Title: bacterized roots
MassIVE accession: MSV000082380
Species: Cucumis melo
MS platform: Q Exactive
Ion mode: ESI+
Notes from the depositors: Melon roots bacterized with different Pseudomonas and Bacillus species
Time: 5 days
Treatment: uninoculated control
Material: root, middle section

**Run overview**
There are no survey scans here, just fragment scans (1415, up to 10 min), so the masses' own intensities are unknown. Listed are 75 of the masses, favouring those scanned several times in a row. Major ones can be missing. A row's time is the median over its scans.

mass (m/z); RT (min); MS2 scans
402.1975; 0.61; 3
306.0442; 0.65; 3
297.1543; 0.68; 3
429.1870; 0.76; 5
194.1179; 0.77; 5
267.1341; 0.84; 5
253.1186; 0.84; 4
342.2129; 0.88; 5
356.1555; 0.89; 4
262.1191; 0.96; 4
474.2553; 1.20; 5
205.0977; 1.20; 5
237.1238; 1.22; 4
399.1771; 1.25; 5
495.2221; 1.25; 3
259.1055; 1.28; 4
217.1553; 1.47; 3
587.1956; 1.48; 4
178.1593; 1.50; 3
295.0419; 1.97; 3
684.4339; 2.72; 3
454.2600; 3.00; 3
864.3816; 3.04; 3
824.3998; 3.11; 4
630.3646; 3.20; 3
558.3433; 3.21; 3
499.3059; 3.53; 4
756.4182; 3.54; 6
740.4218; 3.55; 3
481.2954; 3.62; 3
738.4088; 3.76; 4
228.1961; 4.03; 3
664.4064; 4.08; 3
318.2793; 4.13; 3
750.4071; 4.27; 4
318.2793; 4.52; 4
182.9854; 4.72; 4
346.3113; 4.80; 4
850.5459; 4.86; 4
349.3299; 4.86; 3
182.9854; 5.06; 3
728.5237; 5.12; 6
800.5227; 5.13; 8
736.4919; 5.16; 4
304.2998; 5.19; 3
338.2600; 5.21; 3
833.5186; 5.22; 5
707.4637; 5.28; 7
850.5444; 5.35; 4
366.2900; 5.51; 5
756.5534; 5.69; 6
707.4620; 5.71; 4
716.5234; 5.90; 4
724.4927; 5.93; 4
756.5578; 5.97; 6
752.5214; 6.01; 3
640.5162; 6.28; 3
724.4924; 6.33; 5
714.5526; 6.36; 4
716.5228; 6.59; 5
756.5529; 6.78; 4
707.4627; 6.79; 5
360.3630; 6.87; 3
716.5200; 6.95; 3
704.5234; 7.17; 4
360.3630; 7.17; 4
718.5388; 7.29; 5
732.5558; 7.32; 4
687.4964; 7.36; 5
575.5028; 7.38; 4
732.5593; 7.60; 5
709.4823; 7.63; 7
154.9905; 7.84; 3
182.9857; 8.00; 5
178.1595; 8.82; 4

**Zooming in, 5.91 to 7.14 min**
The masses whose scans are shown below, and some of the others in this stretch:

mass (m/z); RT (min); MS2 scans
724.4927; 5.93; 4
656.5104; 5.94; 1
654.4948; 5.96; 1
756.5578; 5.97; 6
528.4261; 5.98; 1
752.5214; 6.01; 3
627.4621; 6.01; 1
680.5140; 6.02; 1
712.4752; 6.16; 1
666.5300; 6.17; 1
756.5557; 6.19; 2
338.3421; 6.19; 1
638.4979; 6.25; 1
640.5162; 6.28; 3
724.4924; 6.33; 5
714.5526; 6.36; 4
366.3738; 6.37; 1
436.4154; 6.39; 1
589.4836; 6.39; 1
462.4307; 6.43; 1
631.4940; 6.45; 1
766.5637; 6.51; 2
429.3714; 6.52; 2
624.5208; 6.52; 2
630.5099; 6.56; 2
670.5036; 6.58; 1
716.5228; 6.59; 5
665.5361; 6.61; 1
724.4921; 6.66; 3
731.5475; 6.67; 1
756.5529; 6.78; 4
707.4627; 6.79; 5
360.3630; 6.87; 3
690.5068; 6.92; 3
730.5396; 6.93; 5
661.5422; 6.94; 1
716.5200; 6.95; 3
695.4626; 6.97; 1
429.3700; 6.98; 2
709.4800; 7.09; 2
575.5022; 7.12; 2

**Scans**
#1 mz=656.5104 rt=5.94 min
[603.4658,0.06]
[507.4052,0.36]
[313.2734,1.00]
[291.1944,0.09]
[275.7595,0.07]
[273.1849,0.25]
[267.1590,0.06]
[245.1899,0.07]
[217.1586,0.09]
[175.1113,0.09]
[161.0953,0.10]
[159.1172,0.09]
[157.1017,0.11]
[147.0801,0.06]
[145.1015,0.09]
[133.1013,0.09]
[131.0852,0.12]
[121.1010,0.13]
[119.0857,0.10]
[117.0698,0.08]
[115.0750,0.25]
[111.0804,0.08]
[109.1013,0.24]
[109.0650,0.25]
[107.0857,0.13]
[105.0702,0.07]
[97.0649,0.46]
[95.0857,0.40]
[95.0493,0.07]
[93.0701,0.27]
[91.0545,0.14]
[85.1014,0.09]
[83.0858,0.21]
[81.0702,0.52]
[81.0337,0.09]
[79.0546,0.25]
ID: C37H70NO8+; most likely C37H66O8 as [M+NH4]+. No structure assigned. Class: Fatty Acyls.
Structure candidates for C37H66O8 [M+NH4]+, most likely first: CCCCCCCCCCCCCCCC(=O)OCC(O)COC(=O)CC=CCC1C(O)CC(O)C1C=CC(O)CCCCC (10%); CCCCCC(O)C=CC1C(O)CC(O)C1CC=CCC(=O)OCC(O)COC(=O)CCCCCCCCCCCCC(C)C (7%); Bullatalicin, CCCCCCCCCCC(O)C1CCC(C(O)CCC(O)C2CCC(CCCCCCCC(O)CC3=CC(C)OC3=O)O2)O1 (5%); none of these (78%)
Peaks: m/z 507.4052 C31H55O5+; m/z 313.2734 C19H37O3+; m/z 273.1849 C18H25O2+; m/z 267.1590 C15H23O4+; m/z 245.1899 C17H25O+; m/z 217.1586 C15H21O+; m/z 175.1113 C12H15O+; m/z 159.1172 C12H15+; m/z 157.1017 C12H13+; m/z 147.0801 C10H11O+; m/z 145.1015 C11H13+; m/z 133.1013 C10H13+; m/z 131.0852 C10H11+; m/z 121.1010 C9H13+; m/z 119.0857 C9H11+; m/z 117.0698 C9H9+; m/z 115.0750 C6H11O2+; m/z 111.0804 C7H11O+; m/z 109.1013 C8H13+; m/z 109.0650 C7H9O+; m/z 107.0857 C8H11+; m/z 105.0702 C8H9+; m/z 97.0649 C6H9O+; m/z 95.0857 C7H11+; m/z 95.0493 C6H7O+; m/z 93.0701 C7H9+; m/z 91.0545 C7H7+; m/z 85.1014 C6H13+; m/z 83.0858 C6H11+; m/z 81.0702 C6H9+; m/z 81.0337 C5H5O+; m/z 79.0546 C6H7+

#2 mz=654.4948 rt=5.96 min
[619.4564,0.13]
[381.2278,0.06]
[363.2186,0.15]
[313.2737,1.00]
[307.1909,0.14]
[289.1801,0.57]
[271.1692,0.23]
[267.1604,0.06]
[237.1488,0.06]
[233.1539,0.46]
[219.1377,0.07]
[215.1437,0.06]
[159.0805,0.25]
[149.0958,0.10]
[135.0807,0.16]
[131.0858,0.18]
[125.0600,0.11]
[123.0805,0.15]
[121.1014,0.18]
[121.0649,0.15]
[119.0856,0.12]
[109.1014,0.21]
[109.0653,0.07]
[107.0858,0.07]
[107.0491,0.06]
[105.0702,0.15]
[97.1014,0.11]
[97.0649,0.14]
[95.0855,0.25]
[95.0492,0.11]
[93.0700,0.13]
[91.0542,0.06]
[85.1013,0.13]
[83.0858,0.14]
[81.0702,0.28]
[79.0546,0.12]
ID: C37H68NO8+; most likely C37H64O8 as [M+NH4]+. No structure assigned.
Peaks: m/z 619.4564 C37H63O7+; m/z 381.2278 C21H33O6+; m/z 313.2737 C19H37O3+; m/z 307.1909 C18H27O4+; m/z 289.1801 C18H25O3+; m/z 271.1692 C18H23O2+; m/z 267.1604 C15H23O4+; m/z 237.1488 C14H21O3+; m/z 233.1539 C15H21O2+; m/z 219.1377 C14H19O2+; m/z 215.1437 C15H19O+; m/z 159.0805 C11H11O+; m/z 149.0958 C10H13O+; m/z 135.0807 C9H11O+; m/z 131.0858 C10H11+; m/z 125.0600 C7H9O2+; m/z 123.0805 C8H11O+; m/z 121.1014 C9H13+; m/z 121.0649 C8H9O+; m/z 119.0856 C9H11+; m/z 109.1014 C8H13+; m/z 109.0653 C7H9O+; m/z 107.0858 C8H11+; m/z 107.0491 C7H7O+; m/z 105.0702 C8H9+; m/z 97.1014 C7H13+; m/z 97.0649 C6H9O+; m/z 95.0855 C7H11+; m/z 95.0492 C6H7O+; m/z 93.0700 C7H9+; m/z 91.0542 C7H7+; m/z 85.1013 C6H13+; m/z 83.0858 C6H11+; m/z 81.0702 C6H9+; m/z 79.0546 C6H7+

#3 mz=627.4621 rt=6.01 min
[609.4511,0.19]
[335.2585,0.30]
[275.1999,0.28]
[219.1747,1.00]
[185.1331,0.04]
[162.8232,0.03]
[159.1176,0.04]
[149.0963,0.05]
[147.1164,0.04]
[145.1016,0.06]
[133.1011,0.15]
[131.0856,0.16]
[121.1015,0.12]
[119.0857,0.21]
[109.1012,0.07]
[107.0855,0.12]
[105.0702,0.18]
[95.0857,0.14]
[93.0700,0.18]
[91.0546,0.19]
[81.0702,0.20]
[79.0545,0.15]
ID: Tentative composition C39H63O6+.
Peaks: m/z 609.4511 C39H61O5+; m/z 335.2585 C21H35O3+; m/z 275.1999 C18H27O2+; m/z 219.1747 C15H23O+; m/z 185.1331 C14H17+; m/z 159.1176 C12H15+; m/z 149.0963 C10H13O+; m/z 145.1016 C11H13+; m/z 133.1011 C10H13+; m/z 131.0856 C10H11+; m/z 121.1015 C9H13+; m/z 119.0857 C9H11+; m/z 109.1012 C8H13+; m/z 107.0855 C8H11+; m/z 105.0702 C8H9+; m/z 95.0857 C7H11+; m/z 93.0700 C7H9+; m/z 91.0546 C7H7+; m/z 81.0702 C6H9+; m/z 79.0545 C6H7+

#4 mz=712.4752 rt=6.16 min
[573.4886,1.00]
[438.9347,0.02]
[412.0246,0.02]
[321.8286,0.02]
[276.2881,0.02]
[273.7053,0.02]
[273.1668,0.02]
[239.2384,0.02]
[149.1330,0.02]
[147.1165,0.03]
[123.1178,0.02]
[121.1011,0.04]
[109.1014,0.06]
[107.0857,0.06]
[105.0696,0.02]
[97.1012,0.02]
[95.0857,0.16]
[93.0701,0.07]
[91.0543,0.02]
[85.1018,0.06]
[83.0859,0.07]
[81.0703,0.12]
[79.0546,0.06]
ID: Low-mass fragments fit 109.1014 C8H13+, 107.0857 C8H11+, 95.0857 C7H11+, 93.0701 C7H9+, 85.1018 C6H13+, 83.0859 C6H11+, 81.0703 C6H9+, 79.0546 C6H7+. Candidate ion formulas, none certain: C37H66N3O10+ 0.23.

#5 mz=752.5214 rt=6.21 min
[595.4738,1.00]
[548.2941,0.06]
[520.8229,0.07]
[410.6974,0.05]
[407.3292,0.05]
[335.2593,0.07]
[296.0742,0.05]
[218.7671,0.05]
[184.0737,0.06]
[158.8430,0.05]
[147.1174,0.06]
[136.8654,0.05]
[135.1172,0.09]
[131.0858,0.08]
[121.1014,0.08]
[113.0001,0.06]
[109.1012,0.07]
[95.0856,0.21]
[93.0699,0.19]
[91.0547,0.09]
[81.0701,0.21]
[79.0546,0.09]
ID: Ion formula C40H76NNaO8P+; adduct and structure open. Another ion of the same compound would help confirm this.
Peaks: m/z 595.4738 C39H63O4+; m/z 335.2593 C21H35O3+; m/z 147.1174 C11H15+; m/z 135.1172 C10H15+; m/z 131.0858 C10H11+; m/z 121.1014 C9H13+; m/z 109.1012 C8H13+; m/z 95.0856 C7H11+; m/z 93.0699 C7H9+; m/z 91.0547 C7H7+; m/z 81.0701 C6H9+; m/z 79.0546 C6H7+

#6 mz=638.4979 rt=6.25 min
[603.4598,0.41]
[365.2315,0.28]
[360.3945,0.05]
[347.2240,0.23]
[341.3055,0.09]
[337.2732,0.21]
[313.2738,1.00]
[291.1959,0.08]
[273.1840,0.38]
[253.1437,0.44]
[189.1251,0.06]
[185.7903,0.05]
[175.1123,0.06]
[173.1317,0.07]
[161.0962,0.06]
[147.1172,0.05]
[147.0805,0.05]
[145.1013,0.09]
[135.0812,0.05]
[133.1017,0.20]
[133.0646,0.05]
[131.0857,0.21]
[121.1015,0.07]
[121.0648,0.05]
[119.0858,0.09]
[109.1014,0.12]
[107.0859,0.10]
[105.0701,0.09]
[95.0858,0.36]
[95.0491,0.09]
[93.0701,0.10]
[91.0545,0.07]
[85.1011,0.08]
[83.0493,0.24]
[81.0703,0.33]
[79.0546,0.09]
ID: Ion formula C37H68NO7+; adduct and structure open.
Peaks: m/z 365.2315 C21H33O5+; m/z 347.2240 C24H29NO+•; m/z 341.3055 C21H41O3+; m/z 337.2732 C21H37O3+; m/z 313.2738 C19H37O3+; m/z 291.1959 C18H27O3+; m/z 253.1437 C14H21O4+; m/z 175.1123 C12H15O+; m/z 173.1317 C13H17+; m/z 161.0962 C11H13O+; m/z 147.1172 C11H15+; m/z 147.0805 C10H11O+; m/z 145.1013 C11H13+; m/z 135.0812 C9H11O+; m/z 133.1017 C10H13+; m/z 133.0646 C9H9O+; m/z 131.0857 C10H11+; m/z 121.1015 C9H13+; m/z 121.0648 C8H9O+; m/z 119.0858 C9H11+; m/z 109.1014 C8H13+; m/z 107.0859 C8H11+; m/z 105.0701 C8H9+; m/z 95.0858 C7H11+; m/z 95.0491 C6H7O+; m/z 93.0701 C7H9+; m/z 91.0545 C7H7+; m/z 85.1011 C6H13+; m/z 83.0493 C5H7O+; m/z 81.0703 C6H9+; m/z 79.0546 C6H7+

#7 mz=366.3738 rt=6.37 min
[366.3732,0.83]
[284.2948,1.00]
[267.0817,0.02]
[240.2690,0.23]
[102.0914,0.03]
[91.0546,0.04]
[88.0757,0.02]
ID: Ion formula C24H48NO+; adduct and structure open.
Structure candidates for C24H47NO [M+H]+, most likely first: N-cyclohexyloctadecanamide, CCCCCCCCCCCCCCCCCC(=O)NC1CCCCC1 (20%); N-(3-ethylcyclobutyl)octadecanamide, CCCCCCCCCCCCCCCCCC(=O)NC1CC(CC)C1 (7%); none of these (73%)
Peaks: m/z 366.3732 C24H48NO+ precursor; m/z 284.2948 C18H38NO+; m/z 240.2690 C16H34N+

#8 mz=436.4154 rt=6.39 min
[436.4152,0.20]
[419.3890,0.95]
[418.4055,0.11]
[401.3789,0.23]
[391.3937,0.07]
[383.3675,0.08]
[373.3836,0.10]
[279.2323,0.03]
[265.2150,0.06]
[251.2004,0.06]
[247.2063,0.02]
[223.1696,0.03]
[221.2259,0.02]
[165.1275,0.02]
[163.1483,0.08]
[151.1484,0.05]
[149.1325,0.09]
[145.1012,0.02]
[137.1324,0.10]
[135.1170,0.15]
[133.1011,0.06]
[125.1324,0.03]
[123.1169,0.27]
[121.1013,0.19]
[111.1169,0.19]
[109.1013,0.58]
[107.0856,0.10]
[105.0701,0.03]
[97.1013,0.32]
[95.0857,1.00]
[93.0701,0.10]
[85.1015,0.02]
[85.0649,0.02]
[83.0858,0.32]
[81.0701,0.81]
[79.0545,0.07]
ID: Ion formula C28H54NO2+; adduct and structure open.
Peaks: m/z 436.4152 C28H54NO2+ precursor; m/z 419.3890 C28H51O2+; m/z 418.4055 C28H52NO+; m/z 401.3789 C28H49O+; m/z 391.3937 C27H51O+; m/z 383.3675 C28H47+; m/z 373.3836 C27H49+; m/z 251.2004 C16H27O2+; m/z 163.1483 C12H19+; m/z 151.1484 C11H19+; m/z 149.1325 C11H17+; m/z 137.1324 C10H17+; m/z 135.1170 C10H15+; m/z 133.1011 C10H13+; m/z 123.1169 C9H15+; m/z 121.1013 C9H13+; m/z 111.1169 C8H15+; m/z 109.1013 C8H13+; m/z 107.0856 C8H11+; m/z 97.1013 C7H13+; m/z 95.0857 C7H11+; m/z 93.0701 C7H9+; m/z 83.0858 C6H11+; m/z 81.0701 C6H9+; m/z 79.0545 C6H7+

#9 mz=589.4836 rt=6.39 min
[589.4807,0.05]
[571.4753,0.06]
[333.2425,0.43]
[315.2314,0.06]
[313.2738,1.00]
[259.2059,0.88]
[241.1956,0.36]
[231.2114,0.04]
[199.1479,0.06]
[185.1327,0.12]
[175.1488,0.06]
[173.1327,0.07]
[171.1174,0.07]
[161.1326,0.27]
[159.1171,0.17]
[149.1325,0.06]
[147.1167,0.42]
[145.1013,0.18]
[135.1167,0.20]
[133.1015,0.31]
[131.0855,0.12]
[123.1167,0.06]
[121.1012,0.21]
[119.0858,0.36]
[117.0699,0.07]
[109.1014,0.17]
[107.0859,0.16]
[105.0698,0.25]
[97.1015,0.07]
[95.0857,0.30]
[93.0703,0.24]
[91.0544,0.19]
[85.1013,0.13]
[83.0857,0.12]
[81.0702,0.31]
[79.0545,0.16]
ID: C37H65O5+; most likely C37H64O5 as [M+H]+. No structure assigned. Class: Glycerolipids.
Peaks: m/z 589.4807 C37H65O5+ precursor; m/z 571.4753 C37H63O4+; m/z 333.2425 C21H33O3+; m/z 315.2314 C21H31O2+; m/z 313.2738 C19H37O3+; m/z 259.2059 C18H27O+; m/z 241.1956 C18H25+; m/z 231.2114 C17H27+; m/z 199.1479 C15H19+; m/z 185.1327 C14H17+; m/z 175.1488 C13H19+; m/z 173.1327 C13H17+; m/z 171.1174 C13H15+; m/z 161.1326 C12H17+; m/z 159.1171 C12H15+; m/z 149.1325 C11H17+; m/z 147.1167 C11H15+; m/z 145.1013 C11H13+; m/z 135.1167 C10H15+; m/z 133.1015 C10H13+; m/z 131.0855 C10H11+; m/z 123.1167 C9H15+; m/z 121.1012 C9H13+; m/z 119.0858 C9H11+; m/z 117.0699 C9H9+; m/z 109.1014 C8H13+; m/z 107.0859 C8H11+; m/z 105.0698 C8H9+; m/z 97.1015 C7H13+; m/z 95.0857 C7H11+; m/z 93.0703 C7H9+; m/z 91.0544 C7H7+; m/z 85.1013 C6H13+; m/z 83.0857 C6H11+; m/z 81.0702 C6H9+; m/z 79.0545 C6H7+

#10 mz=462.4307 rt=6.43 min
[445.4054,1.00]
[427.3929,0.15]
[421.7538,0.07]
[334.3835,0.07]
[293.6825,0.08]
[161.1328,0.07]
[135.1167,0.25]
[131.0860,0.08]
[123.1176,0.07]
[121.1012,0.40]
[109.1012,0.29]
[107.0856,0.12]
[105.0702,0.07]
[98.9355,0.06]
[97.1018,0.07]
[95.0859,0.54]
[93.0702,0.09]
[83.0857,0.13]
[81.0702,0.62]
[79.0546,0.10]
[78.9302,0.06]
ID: Ion formula C30H56NO2+; adduct and structure open. Class: Fatty Acyls.
Peaks: m/z 445.4054 C30H53O2+; m/z 427.3929 C30H51O+; m/z 161.1328 C12H17+; m/z 135.1167 C10H15+; m/z 131.0860 C10H11+; m/z 123.1176 C9H15+; m/z 121.1012 C9H13+; m/z 109.1012 C8H13+; m/z 107.0856 C8H11+; m/z 105.0702 C8H9+; m/z 97.1018 C7H13+; m/z 95.0859 C7H11+; m/z 93.0702 C7H9+; m/z 83.0857 C6H11+; m/z 81.0702 C6H9+; m/z 79.0546 C6H7+

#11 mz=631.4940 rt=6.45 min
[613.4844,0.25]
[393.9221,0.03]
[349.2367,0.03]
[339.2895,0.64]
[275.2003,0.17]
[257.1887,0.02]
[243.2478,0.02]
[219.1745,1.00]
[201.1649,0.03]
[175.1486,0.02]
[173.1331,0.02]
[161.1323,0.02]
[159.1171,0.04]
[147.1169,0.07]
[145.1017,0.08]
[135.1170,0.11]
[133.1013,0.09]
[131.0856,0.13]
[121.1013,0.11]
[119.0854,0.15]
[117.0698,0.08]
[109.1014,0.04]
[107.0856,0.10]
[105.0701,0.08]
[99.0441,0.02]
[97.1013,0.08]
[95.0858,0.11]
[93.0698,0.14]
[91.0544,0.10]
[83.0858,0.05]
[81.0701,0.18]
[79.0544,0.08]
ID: Ion formula C39H67O6+; adduct and structure open.
Peaks: m/z 613.4844 C39H65O5+; m/z 339.2895 C21H39O3+; m/z 275.2003 C18H27O2+; m/z 219.1745 C15H23O+; m/z 159.1171 C12H15+; m/z 147.1169 C11H15+; m/z 145.1017 C11H13+; m/z 135.1170 C10H15+; m/z 133.1013 C10H13+; m/z 131.0856 C10H11+; m/z 121.1013 C9H13+; m/z 119.0854 C9H11+; m/z 117.0698 C9H9+; m/z 109.1014 C8H13+; m/z 107.0856 C8H11+; m/z 105.0701 C8H9+; m/z 97.1013 C7H13+; m/z 95.0858 C7H11+; m/z 93.0698 C7H9+; m/z 91.0544 C7H7+; m/z 83.0858 C6H11+; m/z 81.0701 C6H9+; m/z 79.0544 C6H7+

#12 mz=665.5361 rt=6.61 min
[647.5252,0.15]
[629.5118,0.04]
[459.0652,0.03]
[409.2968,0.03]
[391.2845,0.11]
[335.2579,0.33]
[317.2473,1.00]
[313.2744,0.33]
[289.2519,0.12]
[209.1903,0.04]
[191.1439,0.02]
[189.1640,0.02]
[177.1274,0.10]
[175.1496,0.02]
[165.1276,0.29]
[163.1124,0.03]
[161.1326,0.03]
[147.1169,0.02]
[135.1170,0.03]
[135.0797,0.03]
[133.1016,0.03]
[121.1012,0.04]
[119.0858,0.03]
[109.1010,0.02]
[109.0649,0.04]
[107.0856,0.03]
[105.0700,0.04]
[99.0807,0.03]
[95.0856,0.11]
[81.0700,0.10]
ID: Tentative composition C40H73O7+.
Peaks: m/z 647.5252 C40H71O6+; m/z 629.5118 C40H69O5+; m/z 391.2845 C24H39O4+; m/z 335.2579 C21H35O3+; m/z 317.2473 C21H33O2+; m/z 313.2744 C19H37O3+; m/z 289.2519 C20H33O+; m/z 177.1274 C12H17O+; m/z 165.1276 C11H17O+; m/z 95.0856 C7H11+; m/z 81.0700 C6H9+

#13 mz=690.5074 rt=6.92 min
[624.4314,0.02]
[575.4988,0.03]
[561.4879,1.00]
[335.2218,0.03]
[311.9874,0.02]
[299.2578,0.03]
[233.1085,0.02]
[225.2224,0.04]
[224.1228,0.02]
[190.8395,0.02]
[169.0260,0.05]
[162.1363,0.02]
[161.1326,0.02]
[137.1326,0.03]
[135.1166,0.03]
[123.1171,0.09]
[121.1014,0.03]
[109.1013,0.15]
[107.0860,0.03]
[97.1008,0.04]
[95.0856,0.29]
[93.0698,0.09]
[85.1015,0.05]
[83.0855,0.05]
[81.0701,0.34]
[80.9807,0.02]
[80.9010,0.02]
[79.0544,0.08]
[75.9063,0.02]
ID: Ion formula C37H73NO8P+; adduct and structure open. Class: Glycerophospholipids.
Peaks: m/z 561.4879 C36H65O4+; m/z 169.0260 C4H10O5P+; m/z 123.1171 C9H15+; m/z 109.1013 C8H13+; m/z 97.1008 C7H13+; m/z 95.0856 C7H11+; m/z 93.0698 C7H9+; m/z 85.1015 C6H13+; m/z 83.0855 C6H11+; m/z 81.0701 C6H9+; m/z 79.0544 C6H7+

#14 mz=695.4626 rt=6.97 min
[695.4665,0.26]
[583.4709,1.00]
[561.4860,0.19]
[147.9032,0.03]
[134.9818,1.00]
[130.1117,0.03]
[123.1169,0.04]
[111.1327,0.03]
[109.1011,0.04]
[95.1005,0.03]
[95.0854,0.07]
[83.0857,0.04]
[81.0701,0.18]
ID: C37H69NaO8P+; most likely C37H69O8P as [M+Na]+. No structure assigned. Class: Glycerophospholipids.
Structure candidates for C37H69O8P [M+Na]+, most likely first: CCCCCC=CCC=CCCCCCCCC(=O)OC(COC(=O)CCCCCCCCCCCCCC)COP(=O)(O)OC (7%); CCCCCC=CCC=CCCCCCCCCCC(=O)OC(COC(=O)CCCCCCCCCCCC)COP(=O)(O)OC (6%); CCCCC=CCC=CCCCCCCCC(=O)OC(COC(=O)CCCCCCCCCCCCCCC)COP(=O)(O)OC (5%); CCCCC=CCCCCCCCC(=O)OCC(COP(=O)(O)OC)OC(=O)CCCCCCCC=CCCCCCCCCC (3%); none of these (79%)
Peaks: m/z 695.4665 C37H69NaO8P+ precursor; m/z 134.9818 CH5NaO4P+; m/z 123.1169 C9H15+; m/z 95.0854 C7H11+; m/z 83.0857 C6H11+; m/z 81.0701 C6H9+

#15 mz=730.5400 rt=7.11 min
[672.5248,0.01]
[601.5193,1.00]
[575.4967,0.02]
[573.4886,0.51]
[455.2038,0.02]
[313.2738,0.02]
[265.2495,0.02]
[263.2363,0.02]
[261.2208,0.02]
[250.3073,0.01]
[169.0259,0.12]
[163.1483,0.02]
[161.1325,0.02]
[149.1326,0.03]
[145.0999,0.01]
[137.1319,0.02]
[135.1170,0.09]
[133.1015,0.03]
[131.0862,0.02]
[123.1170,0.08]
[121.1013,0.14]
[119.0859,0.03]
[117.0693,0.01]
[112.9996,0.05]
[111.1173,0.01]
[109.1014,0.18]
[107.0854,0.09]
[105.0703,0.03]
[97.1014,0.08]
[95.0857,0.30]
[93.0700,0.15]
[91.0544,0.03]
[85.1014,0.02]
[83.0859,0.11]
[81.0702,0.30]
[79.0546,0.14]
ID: Tentative composition C40H77NO8P+.
Peaks: m/z 601.5193 C39H69O4+; m/z 573.4886 C37H65O4+; m/z 169.0259 C4H10O5P+; m/z 135.1170 C10H15+; m/z 123.1170 C9H15+; m/z 121.1013 C9H13+; m/z 112.9996 CH6O4P+; m/z 109.1014 C8H13+; m/z 107.0854 C8H11+; m/z 97.1014 C7H13+; m/z 95.0857 C7H11+; m/z 93.0700 C7H9+; m/z 83.0859 C6H11+; m/z 81.0702 C6H9+; m/z 79.0546 C6H7+

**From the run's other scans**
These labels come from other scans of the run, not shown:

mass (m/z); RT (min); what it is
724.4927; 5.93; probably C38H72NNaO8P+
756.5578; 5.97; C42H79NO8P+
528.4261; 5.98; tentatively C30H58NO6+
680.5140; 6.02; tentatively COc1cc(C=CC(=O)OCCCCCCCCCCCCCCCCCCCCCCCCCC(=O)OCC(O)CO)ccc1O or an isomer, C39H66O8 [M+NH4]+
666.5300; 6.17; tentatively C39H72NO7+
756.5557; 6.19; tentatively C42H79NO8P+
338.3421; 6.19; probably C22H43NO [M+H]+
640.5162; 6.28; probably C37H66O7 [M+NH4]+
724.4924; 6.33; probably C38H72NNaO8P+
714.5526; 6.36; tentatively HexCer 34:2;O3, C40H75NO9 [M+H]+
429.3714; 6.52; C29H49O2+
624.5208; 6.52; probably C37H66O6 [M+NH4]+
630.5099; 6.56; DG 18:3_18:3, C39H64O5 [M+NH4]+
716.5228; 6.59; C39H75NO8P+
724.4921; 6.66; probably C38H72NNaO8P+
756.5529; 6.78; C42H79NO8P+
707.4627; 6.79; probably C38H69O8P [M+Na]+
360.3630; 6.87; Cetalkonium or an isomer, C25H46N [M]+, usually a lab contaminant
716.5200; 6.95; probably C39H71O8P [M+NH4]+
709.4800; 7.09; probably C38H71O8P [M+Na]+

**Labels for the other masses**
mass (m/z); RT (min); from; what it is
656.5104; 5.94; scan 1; probably C37H66O8 [M+NH4]+
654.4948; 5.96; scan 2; probably C37H64O8 [M+NH4]+
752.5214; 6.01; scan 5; probably C40H76NNaO8P+
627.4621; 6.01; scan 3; tentatively C39H63O6+
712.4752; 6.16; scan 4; unlabelled
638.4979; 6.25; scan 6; C37H68NO7+
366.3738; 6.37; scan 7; C24H48NO+
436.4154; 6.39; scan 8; C28H54NO2+
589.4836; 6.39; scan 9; probably C37H64O5 [M+H]+
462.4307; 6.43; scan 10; C30H56NO2+
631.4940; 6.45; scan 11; C39H67O6+
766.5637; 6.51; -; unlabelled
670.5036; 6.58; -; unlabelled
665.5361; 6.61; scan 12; tentatively C40H73O7+
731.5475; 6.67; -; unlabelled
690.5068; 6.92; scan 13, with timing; probably [M+NH4]+ of the molecule that gives 695.4626 (C37H69O8P)
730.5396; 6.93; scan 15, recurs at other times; tentatively C40H77NO8P+ (perhaps background, or a peak's tail)
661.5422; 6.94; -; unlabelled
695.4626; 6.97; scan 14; probably C37H69O8P [M+Na]+
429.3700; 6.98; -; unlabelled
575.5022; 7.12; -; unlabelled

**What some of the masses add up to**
- At 6.97 min, 2 masses probably come from one molecule, C37H69O8P: 695.4626 [M+Na]+ and 690.5068 [M+NH4]+.